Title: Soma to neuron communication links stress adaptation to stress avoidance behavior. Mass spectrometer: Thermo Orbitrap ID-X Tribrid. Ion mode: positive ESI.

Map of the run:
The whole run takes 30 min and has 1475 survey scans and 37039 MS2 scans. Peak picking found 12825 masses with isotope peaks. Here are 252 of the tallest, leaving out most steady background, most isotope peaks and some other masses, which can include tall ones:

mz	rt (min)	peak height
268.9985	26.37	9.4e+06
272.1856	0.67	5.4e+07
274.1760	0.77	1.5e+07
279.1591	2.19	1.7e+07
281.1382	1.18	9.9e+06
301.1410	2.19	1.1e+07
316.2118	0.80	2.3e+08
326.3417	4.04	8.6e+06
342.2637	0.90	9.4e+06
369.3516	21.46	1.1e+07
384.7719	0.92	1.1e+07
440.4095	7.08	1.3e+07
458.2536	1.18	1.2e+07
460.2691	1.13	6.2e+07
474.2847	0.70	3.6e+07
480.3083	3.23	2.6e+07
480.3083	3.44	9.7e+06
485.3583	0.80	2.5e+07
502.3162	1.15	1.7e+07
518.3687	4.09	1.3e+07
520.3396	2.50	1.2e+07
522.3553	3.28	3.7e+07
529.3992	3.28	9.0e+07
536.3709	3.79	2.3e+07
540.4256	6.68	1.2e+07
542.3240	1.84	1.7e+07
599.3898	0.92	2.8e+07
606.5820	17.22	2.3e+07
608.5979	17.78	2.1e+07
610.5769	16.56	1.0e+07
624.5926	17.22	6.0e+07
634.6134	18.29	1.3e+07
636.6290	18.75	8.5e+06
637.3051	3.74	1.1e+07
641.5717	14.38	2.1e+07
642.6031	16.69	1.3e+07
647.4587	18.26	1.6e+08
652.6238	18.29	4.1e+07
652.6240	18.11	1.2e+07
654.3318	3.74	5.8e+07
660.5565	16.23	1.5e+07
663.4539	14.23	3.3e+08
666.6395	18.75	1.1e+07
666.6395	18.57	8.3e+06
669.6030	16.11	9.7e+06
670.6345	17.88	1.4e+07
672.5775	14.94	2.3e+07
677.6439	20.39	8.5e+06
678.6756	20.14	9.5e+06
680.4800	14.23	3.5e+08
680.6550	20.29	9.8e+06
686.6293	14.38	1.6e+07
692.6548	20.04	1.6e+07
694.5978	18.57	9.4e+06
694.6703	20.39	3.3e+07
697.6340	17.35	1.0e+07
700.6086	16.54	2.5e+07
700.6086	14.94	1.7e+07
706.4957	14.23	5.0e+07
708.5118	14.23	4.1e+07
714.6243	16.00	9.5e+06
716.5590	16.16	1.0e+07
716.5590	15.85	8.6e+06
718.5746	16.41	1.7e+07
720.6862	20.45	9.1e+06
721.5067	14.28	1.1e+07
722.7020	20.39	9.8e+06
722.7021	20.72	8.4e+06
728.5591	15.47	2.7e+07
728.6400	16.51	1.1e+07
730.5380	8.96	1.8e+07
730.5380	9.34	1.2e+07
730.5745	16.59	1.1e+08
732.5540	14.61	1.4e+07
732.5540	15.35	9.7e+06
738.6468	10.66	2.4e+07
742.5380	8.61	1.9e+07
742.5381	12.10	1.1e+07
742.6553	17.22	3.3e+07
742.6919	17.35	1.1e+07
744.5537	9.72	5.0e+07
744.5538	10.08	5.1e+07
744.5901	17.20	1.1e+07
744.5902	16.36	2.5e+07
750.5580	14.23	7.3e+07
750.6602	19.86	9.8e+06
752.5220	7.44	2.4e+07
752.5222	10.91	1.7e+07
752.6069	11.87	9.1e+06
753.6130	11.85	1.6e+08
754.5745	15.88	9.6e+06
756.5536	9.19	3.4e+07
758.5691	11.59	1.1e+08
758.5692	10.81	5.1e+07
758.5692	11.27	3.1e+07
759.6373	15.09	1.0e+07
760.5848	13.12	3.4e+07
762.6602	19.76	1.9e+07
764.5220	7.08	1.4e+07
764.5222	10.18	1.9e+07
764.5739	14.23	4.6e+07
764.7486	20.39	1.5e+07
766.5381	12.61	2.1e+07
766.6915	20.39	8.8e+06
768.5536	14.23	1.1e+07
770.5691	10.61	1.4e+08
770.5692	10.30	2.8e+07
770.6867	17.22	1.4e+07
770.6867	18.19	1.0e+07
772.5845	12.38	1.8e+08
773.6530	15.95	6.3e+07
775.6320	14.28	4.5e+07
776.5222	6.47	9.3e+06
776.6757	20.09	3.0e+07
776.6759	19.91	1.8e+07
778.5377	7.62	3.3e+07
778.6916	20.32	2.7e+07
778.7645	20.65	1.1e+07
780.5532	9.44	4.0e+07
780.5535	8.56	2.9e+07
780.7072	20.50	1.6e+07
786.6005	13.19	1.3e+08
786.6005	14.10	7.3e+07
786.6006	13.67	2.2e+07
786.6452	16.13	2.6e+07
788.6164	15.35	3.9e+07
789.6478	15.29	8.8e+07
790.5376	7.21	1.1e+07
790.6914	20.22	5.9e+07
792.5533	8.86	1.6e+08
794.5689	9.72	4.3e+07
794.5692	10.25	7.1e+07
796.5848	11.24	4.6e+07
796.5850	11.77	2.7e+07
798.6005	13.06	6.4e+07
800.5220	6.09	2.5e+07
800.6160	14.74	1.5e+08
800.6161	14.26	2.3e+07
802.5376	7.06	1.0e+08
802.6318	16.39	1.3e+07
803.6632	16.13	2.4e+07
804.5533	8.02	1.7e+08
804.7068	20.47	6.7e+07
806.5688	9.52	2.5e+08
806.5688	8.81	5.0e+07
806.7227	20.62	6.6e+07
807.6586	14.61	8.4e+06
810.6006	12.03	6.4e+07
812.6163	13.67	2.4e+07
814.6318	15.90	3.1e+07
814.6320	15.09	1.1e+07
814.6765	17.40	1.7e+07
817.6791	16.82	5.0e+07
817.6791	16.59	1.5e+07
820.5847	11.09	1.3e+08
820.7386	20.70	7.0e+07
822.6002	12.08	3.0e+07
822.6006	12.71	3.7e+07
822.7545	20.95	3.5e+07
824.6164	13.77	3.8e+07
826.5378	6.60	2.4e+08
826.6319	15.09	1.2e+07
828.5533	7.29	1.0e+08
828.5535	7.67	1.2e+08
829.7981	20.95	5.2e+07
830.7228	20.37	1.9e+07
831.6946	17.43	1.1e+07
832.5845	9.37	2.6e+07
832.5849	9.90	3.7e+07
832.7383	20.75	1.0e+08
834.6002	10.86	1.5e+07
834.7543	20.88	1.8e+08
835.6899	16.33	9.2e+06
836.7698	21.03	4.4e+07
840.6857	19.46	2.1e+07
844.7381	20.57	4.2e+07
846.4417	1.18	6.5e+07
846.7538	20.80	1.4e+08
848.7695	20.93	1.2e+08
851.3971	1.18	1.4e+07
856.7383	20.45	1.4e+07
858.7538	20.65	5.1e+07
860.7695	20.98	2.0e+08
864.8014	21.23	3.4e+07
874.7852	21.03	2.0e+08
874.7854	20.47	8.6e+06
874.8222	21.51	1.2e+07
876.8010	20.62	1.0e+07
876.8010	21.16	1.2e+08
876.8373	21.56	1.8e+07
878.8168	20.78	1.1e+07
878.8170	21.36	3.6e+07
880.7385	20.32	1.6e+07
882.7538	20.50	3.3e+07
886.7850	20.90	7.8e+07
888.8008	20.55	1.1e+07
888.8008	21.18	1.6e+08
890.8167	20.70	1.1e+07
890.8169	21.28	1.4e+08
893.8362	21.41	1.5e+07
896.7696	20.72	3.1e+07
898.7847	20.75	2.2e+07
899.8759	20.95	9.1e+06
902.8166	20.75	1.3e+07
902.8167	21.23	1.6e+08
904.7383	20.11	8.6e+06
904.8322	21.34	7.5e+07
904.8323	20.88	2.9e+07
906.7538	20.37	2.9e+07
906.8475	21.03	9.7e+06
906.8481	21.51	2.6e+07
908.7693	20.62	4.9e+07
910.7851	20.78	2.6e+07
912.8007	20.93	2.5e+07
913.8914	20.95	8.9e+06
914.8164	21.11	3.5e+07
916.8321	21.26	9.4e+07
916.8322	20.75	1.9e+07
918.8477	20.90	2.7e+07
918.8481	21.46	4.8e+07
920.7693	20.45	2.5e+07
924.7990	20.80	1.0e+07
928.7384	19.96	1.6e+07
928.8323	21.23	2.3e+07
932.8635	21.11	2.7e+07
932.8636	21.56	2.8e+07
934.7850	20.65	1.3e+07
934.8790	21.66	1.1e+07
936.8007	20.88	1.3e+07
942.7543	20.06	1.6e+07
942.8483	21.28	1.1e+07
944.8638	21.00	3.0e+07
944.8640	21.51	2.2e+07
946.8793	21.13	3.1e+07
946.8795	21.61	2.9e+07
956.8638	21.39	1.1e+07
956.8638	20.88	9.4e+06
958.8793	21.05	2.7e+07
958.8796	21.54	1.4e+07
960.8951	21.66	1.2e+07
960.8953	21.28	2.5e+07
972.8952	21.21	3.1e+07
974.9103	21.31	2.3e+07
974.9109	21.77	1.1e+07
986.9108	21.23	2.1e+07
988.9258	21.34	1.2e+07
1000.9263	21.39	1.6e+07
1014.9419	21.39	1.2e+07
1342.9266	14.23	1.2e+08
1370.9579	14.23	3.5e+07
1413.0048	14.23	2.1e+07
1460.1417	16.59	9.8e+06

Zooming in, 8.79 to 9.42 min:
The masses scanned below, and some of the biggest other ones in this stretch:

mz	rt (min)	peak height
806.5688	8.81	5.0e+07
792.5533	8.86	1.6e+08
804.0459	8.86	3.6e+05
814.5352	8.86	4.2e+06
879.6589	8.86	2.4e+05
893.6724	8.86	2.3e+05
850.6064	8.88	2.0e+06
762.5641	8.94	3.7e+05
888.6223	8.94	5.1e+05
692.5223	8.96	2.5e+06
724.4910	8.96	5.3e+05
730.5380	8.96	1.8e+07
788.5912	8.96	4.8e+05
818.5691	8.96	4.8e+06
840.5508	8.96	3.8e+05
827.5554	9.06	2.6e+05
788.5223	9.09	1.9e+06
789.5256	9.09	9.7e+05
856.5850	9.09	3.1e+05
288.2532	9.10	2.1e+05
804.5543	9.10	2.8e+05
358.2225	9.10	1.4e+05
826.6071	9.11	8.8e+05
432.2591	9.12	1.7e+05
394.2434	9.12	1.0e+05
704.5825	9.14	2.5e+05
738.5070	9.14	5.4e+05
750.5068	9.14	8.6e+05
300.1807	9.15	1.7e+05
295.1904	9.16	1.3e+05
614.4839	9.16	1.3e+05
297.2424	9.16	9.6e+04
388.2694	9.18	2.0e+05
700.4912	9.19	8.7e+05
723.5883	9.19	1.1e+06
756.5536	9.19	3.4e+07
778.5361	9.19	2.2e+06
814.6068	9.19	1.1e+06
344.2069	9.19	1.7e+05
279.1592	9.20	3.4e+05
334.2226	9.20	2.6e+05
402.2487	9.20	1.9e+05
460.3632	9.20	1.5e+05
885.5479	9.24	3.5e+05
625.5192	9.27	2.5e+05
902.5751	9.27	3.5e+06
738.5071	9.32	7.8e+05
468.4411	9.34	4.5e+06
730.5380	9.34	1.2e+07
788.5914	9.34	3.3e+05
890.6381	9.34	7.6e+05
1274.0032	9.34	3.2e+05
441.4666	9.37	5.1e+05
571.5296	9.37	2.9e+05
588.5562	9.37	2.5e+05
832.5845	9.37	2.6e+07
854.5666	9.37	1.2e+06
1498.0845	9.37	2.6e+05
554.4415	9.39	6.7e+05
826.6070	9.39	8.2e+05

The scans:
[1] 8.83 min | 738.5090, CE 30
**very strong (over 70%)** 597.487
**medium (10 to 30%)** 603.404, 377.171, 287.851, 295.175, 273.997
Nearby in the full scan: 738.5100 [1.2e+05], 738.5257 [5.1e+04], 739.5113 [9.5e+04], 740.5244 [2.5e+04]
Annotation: phosphatidylethanolamine; PE 36:5; C41H72NO8P; [M+H]+.
Annotated peaks: 377.171: C17H30O7P+; 597.487: C39H65O4+; 603.404: C35H58NO5P+•

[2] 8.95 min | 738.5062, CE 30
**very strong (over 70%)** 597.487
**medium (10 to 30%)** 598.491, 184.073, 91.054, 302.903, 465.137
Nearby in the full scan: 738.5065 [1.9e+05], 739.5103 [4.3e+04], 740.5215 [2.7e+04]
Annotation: Ion formula C41H73NO8P+; adduct and structure open.
Annotated peaks: 91.054: C7H7+; 184.073: C5H15NO4P+; 597.487: C39H65O4+

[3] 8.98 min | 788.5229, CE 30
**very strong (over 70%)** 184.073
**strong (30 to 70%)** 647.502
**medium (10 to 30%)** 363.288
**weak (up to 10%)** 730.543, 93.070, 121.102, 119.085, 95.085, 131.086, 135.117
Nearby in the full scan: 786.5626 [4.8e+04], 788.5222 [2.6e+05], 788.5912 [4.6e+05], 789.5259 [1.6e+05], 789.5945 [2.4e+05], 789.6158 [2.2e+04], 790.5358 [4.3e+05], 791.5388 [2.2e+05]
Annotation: Ion formula C45H75NO8P+; adduct and structure open.
Annotated peaks: 93.070: C7H9+; 95.085: C7H11+; 119.085: C9H11+; 121.102: C9H13+; 131.086: C10H11+; 135.117: C10H15+; 184.073: C5H15NO4P+; 363.288: C23H39O3+; 647.502: C43H67O4+

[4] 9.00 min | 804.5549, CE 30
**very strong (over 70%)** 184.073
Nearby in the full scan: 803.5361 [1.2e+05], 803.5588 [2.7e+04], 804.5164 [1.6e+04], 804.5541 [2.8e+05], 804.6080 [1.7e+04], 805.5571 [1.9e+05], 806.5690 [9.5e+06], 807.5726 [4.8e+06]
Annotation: Level 3: PC 38:7 | C46H78NO8P | [M+H]+. Only the total of carbons and double bonds is known.
Annotated peaks: 184.073: C5H15NO4P+

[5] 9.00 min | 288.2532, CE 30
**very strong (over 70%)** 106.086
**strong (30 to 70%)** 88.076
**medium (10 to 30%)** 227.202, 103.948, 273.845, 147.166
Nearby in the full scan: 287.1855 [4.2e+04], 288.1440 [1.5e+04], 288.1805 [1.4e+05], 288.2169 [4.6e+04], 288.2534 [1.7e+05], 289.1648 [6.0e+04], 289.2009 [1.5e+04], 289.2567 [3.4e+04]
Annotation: Lauryl diethanolamide, CCCCCCCCCCCC(=O)N(CCO)CCO or a close isomer (C16H33NO3, [M+H]+). Likely class: Fatty Acyls.
Annotated peaks: 88.076: C4H10NO+; 106.086: C4H12NO2+
Structure candidates for C16H33NO3 [M+H]+, most likely first: 0.15 Lauryl diethanolamide, CCCCCCCCCCCC(=O)N(CCO)CCO; 0.85 not listed

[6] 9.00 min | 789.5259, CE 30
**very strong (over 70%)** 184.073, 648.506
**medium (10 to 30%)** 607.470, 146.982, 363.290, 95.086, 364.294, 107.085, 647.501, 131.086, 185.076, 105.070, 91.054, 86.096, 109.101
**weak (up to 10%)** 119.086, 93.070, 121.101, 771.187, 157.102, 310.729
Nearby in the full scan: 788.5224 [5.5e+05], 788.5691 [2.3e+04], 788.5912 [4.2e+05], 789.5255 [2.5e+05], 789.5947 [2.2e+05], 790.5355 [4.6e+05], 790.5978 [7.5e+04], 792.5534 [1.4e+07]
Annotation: Ion formula C45H75NO8P+; adduct and structure open. Likely class: Glycerophospholipids. The selected precursor is its M+1 isotope peak.

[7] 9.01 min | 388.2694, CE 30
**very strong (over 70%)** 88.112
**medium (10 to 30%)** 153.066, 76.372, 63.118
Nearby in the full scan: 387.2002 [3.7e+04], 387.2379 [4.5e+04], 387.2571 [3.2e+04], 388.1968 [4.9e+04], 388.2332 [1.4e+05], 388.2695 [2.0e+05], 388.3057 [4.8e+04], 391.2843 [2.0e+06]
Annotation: Best ion formula, uncertain: C20H38NO6+. A better scan would help confirm this. The spectrum may be mixed.
Annotated peaks: 88.112: C5H14N+

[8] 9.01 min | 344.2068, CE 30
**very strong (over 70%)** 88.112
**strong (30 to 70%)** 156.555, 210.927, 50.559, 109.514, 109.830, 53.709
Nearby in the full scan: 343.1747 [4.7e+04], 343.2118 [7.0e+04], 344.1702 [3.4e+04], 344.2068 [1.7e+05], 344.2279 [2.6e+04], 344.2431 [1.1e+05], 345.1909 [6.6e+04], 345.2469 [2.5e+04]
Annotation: Best ion formula, uncertain: C17H30NO6+. This ion alone may not settle the call. Some main peaks are unassigned, so the spectrum may be mixed. The spectrum may be mixed.

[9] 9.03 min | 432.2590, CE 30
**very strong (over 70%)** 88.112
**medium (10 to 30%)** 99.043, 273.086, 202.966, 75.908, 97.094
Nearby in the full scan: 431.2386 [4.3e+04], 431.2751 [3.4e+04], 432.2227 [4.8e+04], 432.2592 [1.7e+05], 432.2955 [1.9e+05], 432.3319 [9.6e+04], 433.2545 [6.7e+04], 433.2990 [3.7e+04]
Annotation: Low-mass fragments fit 99.043 C5H7O2+, 88.112 C5H14N+. No formula scored well. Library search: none. The spectrum may be mixed.

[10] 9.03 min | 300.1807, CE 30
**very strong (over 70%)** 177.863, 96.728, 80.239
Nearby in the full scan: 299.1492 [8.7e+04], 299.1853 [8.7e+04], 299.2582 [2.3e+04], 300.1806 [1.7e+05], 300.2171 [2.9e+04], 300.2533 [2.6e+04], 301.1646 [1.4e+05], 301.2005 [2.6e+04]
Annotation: Best ion formula, uncertain: C15H26NO5+. A better scan would help confirm this. Some main peaks are unassigned, so the spectrum may be mixed.

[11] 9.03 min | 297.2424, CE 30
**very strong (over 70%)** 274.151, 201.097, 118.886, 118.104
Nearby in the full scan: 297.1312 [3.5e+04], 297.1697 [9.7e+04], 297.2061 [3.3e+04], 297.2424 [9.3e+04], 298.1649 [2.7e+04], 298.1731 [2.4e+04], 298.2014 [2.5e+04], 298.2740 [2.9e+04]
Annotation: Best ion formula, uncertain: C18H33O3+. A better scan would help confirm this. Some main peaks are unassigned, so the spectrum may be mixed. The spectrum may be mixed.

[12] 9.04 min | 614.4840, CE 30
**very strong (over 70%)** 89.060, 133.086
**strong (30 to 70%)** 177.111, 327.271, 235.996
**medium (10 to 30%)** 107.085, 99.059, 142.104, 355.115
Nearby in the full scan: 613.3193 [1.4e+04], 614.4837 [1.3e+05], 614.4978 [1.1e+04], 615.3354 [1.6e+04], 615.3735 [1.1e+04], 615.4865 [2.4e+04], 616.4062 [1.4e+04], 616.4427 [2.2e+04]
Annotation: Best ion formula, uncertain: C31H68NO10+.
Annotated peaks: 89.060: C4H9O2+; 107.085: C8H11+; 133.086: C6H13O3+; 177.111: C8H17O4+
Structure candidates for C31H64O10 [M+NH4]+, most likely first: 0.17 CCCCCCCCCCCCCOCCOCCOCCOCCOCCOCCOCCOCCOCCO; 0.83 not listed

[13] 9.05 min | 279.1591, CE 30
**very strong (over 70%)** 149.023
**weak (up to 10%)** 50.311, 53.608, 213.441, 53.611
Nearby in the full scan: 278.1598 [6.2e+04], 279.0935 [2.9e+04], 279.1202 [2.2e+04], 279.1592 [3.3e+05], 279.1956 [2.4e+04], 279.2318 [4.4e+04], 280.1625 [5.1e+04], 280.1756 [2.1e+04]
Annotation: Likely formula C16H22O4 ([M+H]+, ion C16H23O4+). A better scan would help confirm this.
Annotated peaks: 149.023: C8H5O3+

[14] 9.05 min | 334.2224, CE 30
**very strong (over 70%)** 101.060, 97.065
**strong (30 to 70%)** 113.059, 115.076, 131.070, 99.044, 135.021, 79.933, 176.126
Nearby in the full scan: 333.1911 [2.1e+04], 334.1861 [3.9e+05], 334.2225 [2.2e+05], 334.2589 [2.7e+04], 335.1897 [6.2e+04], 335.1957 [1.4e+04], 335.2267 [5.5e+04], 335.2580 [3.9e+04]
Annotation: Likely formula C16H28O6 ([M+NH4]+, ion C16H32NO6+). The spectrum may be mixed.
Annotated peaks: 97.065: C6H9O+; 99.044: C5H7O2+; 101.060: C5H9O2+; 113.059: C6H9O2+; 115.076: C6H11O2+; 131.070: C6H11O3+

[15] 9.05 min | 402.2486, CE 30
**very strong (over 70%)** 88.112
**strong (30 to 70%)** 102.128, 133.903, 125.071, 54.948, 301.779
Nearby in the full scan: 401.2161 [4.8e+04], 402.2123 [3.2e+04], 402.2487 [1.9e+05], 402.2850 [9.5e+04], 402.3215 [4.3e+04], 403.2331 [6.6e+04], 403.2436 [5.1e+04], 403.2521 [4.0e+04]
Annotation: Best ion formula, uncertain: C20H36NO7+. A better scan would help confirm this. Some main peaks are unassigned, so the spectrum may be mixed.

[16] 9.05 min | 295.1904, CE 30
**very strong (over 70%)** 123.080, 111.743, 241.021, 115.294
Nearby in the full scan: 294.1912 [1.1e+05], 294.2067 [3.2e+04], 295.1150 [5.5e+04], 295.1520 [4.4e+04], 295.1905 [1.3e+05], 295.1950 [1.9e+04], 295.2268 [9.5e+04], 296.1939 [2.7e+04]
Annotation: Ion formula C17H27O4+; adduct and structure open. A better scan would help confirm this. The spectrum may be mixed.

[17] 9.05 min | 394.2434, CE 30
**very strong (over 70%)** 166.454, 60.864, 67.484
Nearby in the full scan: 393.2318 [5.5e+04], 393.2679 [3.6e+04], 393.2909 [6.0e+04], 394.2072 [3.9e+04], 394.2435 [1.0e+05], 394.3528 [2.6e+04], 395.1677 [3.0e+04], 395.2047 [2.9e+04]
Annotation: Best ion formula, uncertain: C18H36NO8+. This ion alone may not settle the call. Some main peaks are unassigned, so the spectrum may be mixed.

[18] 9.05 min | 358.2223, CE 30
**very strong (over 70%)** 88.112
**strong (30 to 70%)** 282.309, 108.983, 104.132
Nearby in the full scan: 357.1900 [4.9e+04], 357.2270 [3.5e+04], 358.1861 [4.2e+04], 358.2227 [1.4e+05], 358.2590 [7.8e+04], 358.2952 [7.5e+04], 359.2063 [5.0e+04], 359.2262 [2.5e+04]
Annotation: Best ion formula, uncertain: C18H32NO6+. This ion alone may not settle the call. Some main peaks are unassigned, so the spectrum may be mixed. The spectrum may be mixed.

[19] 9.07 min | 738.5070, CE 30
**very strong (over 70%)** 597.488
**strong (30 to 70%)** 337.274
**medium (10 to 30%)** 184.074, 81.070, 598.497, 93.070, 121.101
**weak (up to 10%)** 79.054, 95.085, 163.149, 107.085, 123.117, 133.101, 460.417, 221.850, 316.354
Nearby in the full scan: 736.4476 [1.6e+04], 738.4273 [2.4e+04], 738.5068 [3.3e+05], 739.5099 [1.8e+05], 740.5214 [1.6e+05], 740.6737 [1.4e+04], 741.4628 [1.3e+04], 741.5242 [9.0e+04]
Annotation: Ion formula C41H73NO8P+; adduct and structure open. Likely class: Glycerophospholipids.
Annotated peaks: 79.054: C6H7+; 81.070: C6H9+; 93.070: C7H9+; 95.085: C7H11+; 107.085: C8H11+; 121.101: C9H13+; 123.117: C9H15+; 133.101: C10H13+; 184.074: C5H15NO4P+; 337.274: C21H37O3+; 597.488: C39H65O4+

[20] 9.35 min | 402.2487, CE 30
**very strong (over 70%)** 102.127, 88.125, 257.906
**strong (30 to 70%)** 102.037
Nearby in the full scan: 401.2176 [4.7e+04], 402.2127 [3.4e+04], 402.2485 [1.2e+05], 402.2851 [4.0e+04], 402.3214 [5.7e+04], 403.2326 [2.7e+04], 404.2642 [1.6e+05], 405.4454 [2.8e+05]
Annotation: Best ion formula, uncertain: C20H36NO7+. This ion alone may not settle the call. Some main peaks are unassigned, so the spectrum may be mixed. The spectrum may be mixed.

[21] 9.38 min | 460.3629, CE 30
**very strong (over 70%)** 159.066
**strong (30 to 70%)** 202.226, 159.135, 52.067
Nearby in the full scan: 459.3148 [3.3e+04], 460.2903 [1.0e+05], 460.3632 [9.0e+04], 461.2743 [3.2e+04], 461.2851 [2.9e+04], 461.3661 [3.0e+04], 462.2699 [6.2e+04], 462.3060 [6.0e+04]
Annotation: Ion formula C25H50NO6+; adduct and structure open. A better scan would help confirm this. Some main peaks are unassigned, so the spectrum may be mixed. The spectrum may be mixed.

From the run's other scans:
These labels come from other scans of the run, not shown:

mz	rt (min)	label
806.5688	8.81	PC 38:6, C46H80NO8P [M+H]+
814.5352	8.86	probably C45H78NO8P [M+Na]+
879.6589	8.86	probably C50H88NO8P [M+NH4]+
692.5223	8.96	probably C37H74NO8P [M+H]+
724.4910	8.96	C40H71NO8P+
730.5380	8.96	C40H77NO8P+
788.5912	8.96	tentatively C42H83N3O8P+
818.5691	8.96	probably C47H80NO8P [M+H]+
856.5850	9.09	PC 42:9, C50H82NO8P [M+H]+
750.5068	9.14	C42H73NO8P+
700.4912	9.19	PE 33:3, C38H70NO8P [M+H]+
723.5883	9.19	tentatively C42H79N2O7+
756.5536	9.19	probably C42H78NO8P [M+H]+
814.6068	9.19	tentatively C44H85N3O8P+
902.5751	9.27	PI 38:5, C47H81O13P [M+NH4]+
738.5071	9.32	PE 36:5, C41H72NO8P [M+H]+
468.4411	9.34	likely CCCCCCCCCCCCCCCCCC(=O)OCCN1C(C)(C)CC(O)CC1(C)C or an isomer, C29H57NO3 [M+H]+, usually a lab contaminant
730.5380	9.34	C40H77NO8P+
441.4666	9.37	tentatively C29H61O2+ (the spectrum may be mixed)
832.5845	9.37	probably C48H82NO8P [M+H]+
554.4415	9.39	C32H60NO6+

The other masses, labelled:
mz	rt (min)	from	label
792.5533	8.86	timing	probably [M+H]+ of the molecule that gives 814.5352 (C45H78NO8P)
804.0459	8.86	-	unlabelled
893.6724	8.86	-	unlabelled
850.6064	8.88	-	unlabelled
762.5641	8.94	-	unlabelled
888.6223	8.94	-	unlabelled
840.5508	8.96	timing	probably [M+Na]+ of the molecule that gives 818.5691 (C47H80NO8P)
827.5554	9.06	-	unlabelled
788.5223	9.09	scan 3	C45H75NO8P+
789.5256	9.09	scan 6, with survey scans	probably an isotope peak of 788.5223
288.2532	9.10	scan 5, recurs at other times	Lauryl diethanolamide or an isomer, C16H33NO3 [M+H]+, usually a lab contaminant (perhaps background, or a peak's tail)
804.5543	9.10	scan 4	PC 38:7, C46H78NO8P [M+H]+
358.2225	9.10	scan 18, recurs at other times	tentatively C18H32NO6+ (the spectrum may be mixed) (perhaps background, or a peak's tail)
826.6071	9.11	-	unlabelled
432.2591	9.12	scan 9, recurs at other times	unlabelled (perhaps background, or a peak's tail)
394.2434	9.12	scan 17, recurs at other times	tentatively C18H36NO8+ (the spectrum may be mixed) (perhaps background, or a peak's tail)
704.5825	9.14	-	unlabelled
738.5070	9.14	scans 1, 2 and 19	PE 36:5, C41H72NO8P [M+H]+
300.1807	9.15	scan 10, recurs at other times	tentatively C15H26NO5+ (the spectrum may be mixed) (perhaps background, or a peak's tail)
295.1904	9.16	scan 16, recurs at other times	probably C17H27O4+ (the spectrum may be mixed) (perhaps background, or a peak's tail)
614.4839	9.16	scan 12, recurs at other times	tentatively C31H68NO10+ (perhaps background, or a peak's tail)
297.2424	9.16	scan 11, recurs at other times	tentatively C18H33O3+ (the spectrum may be mixed) (perhaps background, or a peak's tail)
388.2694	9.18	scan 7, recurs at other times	tentatively C20H38NO6+ (the spectrum may be mixed) (perhaps background, or a peak's tail)
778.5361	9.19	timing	probably [M+Na]+ of the molecule that gives 756.5536 (C42H78NO8P)
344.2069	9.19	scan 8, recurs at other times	tentatively C17H30NO6+ (the spectrum may be mixed) (perhaps background, or a peak's tail)
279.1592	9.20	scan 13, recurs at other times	probably C16H22O4 [M+H]+ (perhaps background, or a peak's tail)
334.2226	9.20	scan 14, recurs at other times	probably C16H28O6 [M+NH4]+ (the spectrum may be mixed) (perhaps background, or a peak's tail)
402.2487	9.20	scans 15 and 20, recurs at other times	tentatively C20H36NO7+ (the spectrum may be mixed) (perhaps background, or a peak's tail)
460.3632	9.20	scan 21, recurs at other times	probably C25H50NO6+ (the spectrum may be mixed) (perhaps background, or a peak's tail)
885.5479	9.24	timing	probably [M+H]+ of the molecule that gives 902.5751 (PI 38:5)
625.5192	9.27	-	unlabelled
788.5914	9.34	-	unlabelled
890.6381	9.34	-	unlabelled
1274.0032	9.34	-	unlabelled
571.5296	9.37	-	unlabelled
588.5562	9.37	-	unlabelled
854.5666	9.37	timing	probably [M+Na]+ of the molecule that gives 832.5845 (C48H82NO8P)
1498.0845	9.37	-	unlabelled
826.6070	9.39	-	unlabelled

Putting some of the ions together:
- At 8.86 min, 2 masses probably come from one molecule, C45H78NO8P: 814.5352 [M+Na]+ and 792.5533 [M+H]+.
- At 8.96 min, 2 masses probably come from one molecule, C47H80NO8P: 818.5691 [M+H]+ and 840.5508 [M+Na]+.
- At 9.19 min, 2 masses probably come from one molecule, C42H78NO8P: 756.5536 [M+H]+ and 778.5361 [M+Na]+.
- At 9.27 min, 2 masses probably come from one molecule, PI 38:5 (C47H81O13P): 902.5751 [M+NH4]+ and 885.5479 [M+H]+.
- At 9.37 min, 2 masses probably come from one molecule, C48H82NO8P: 832.5845 [M+H]+ and 854.5666 [M+Na]+.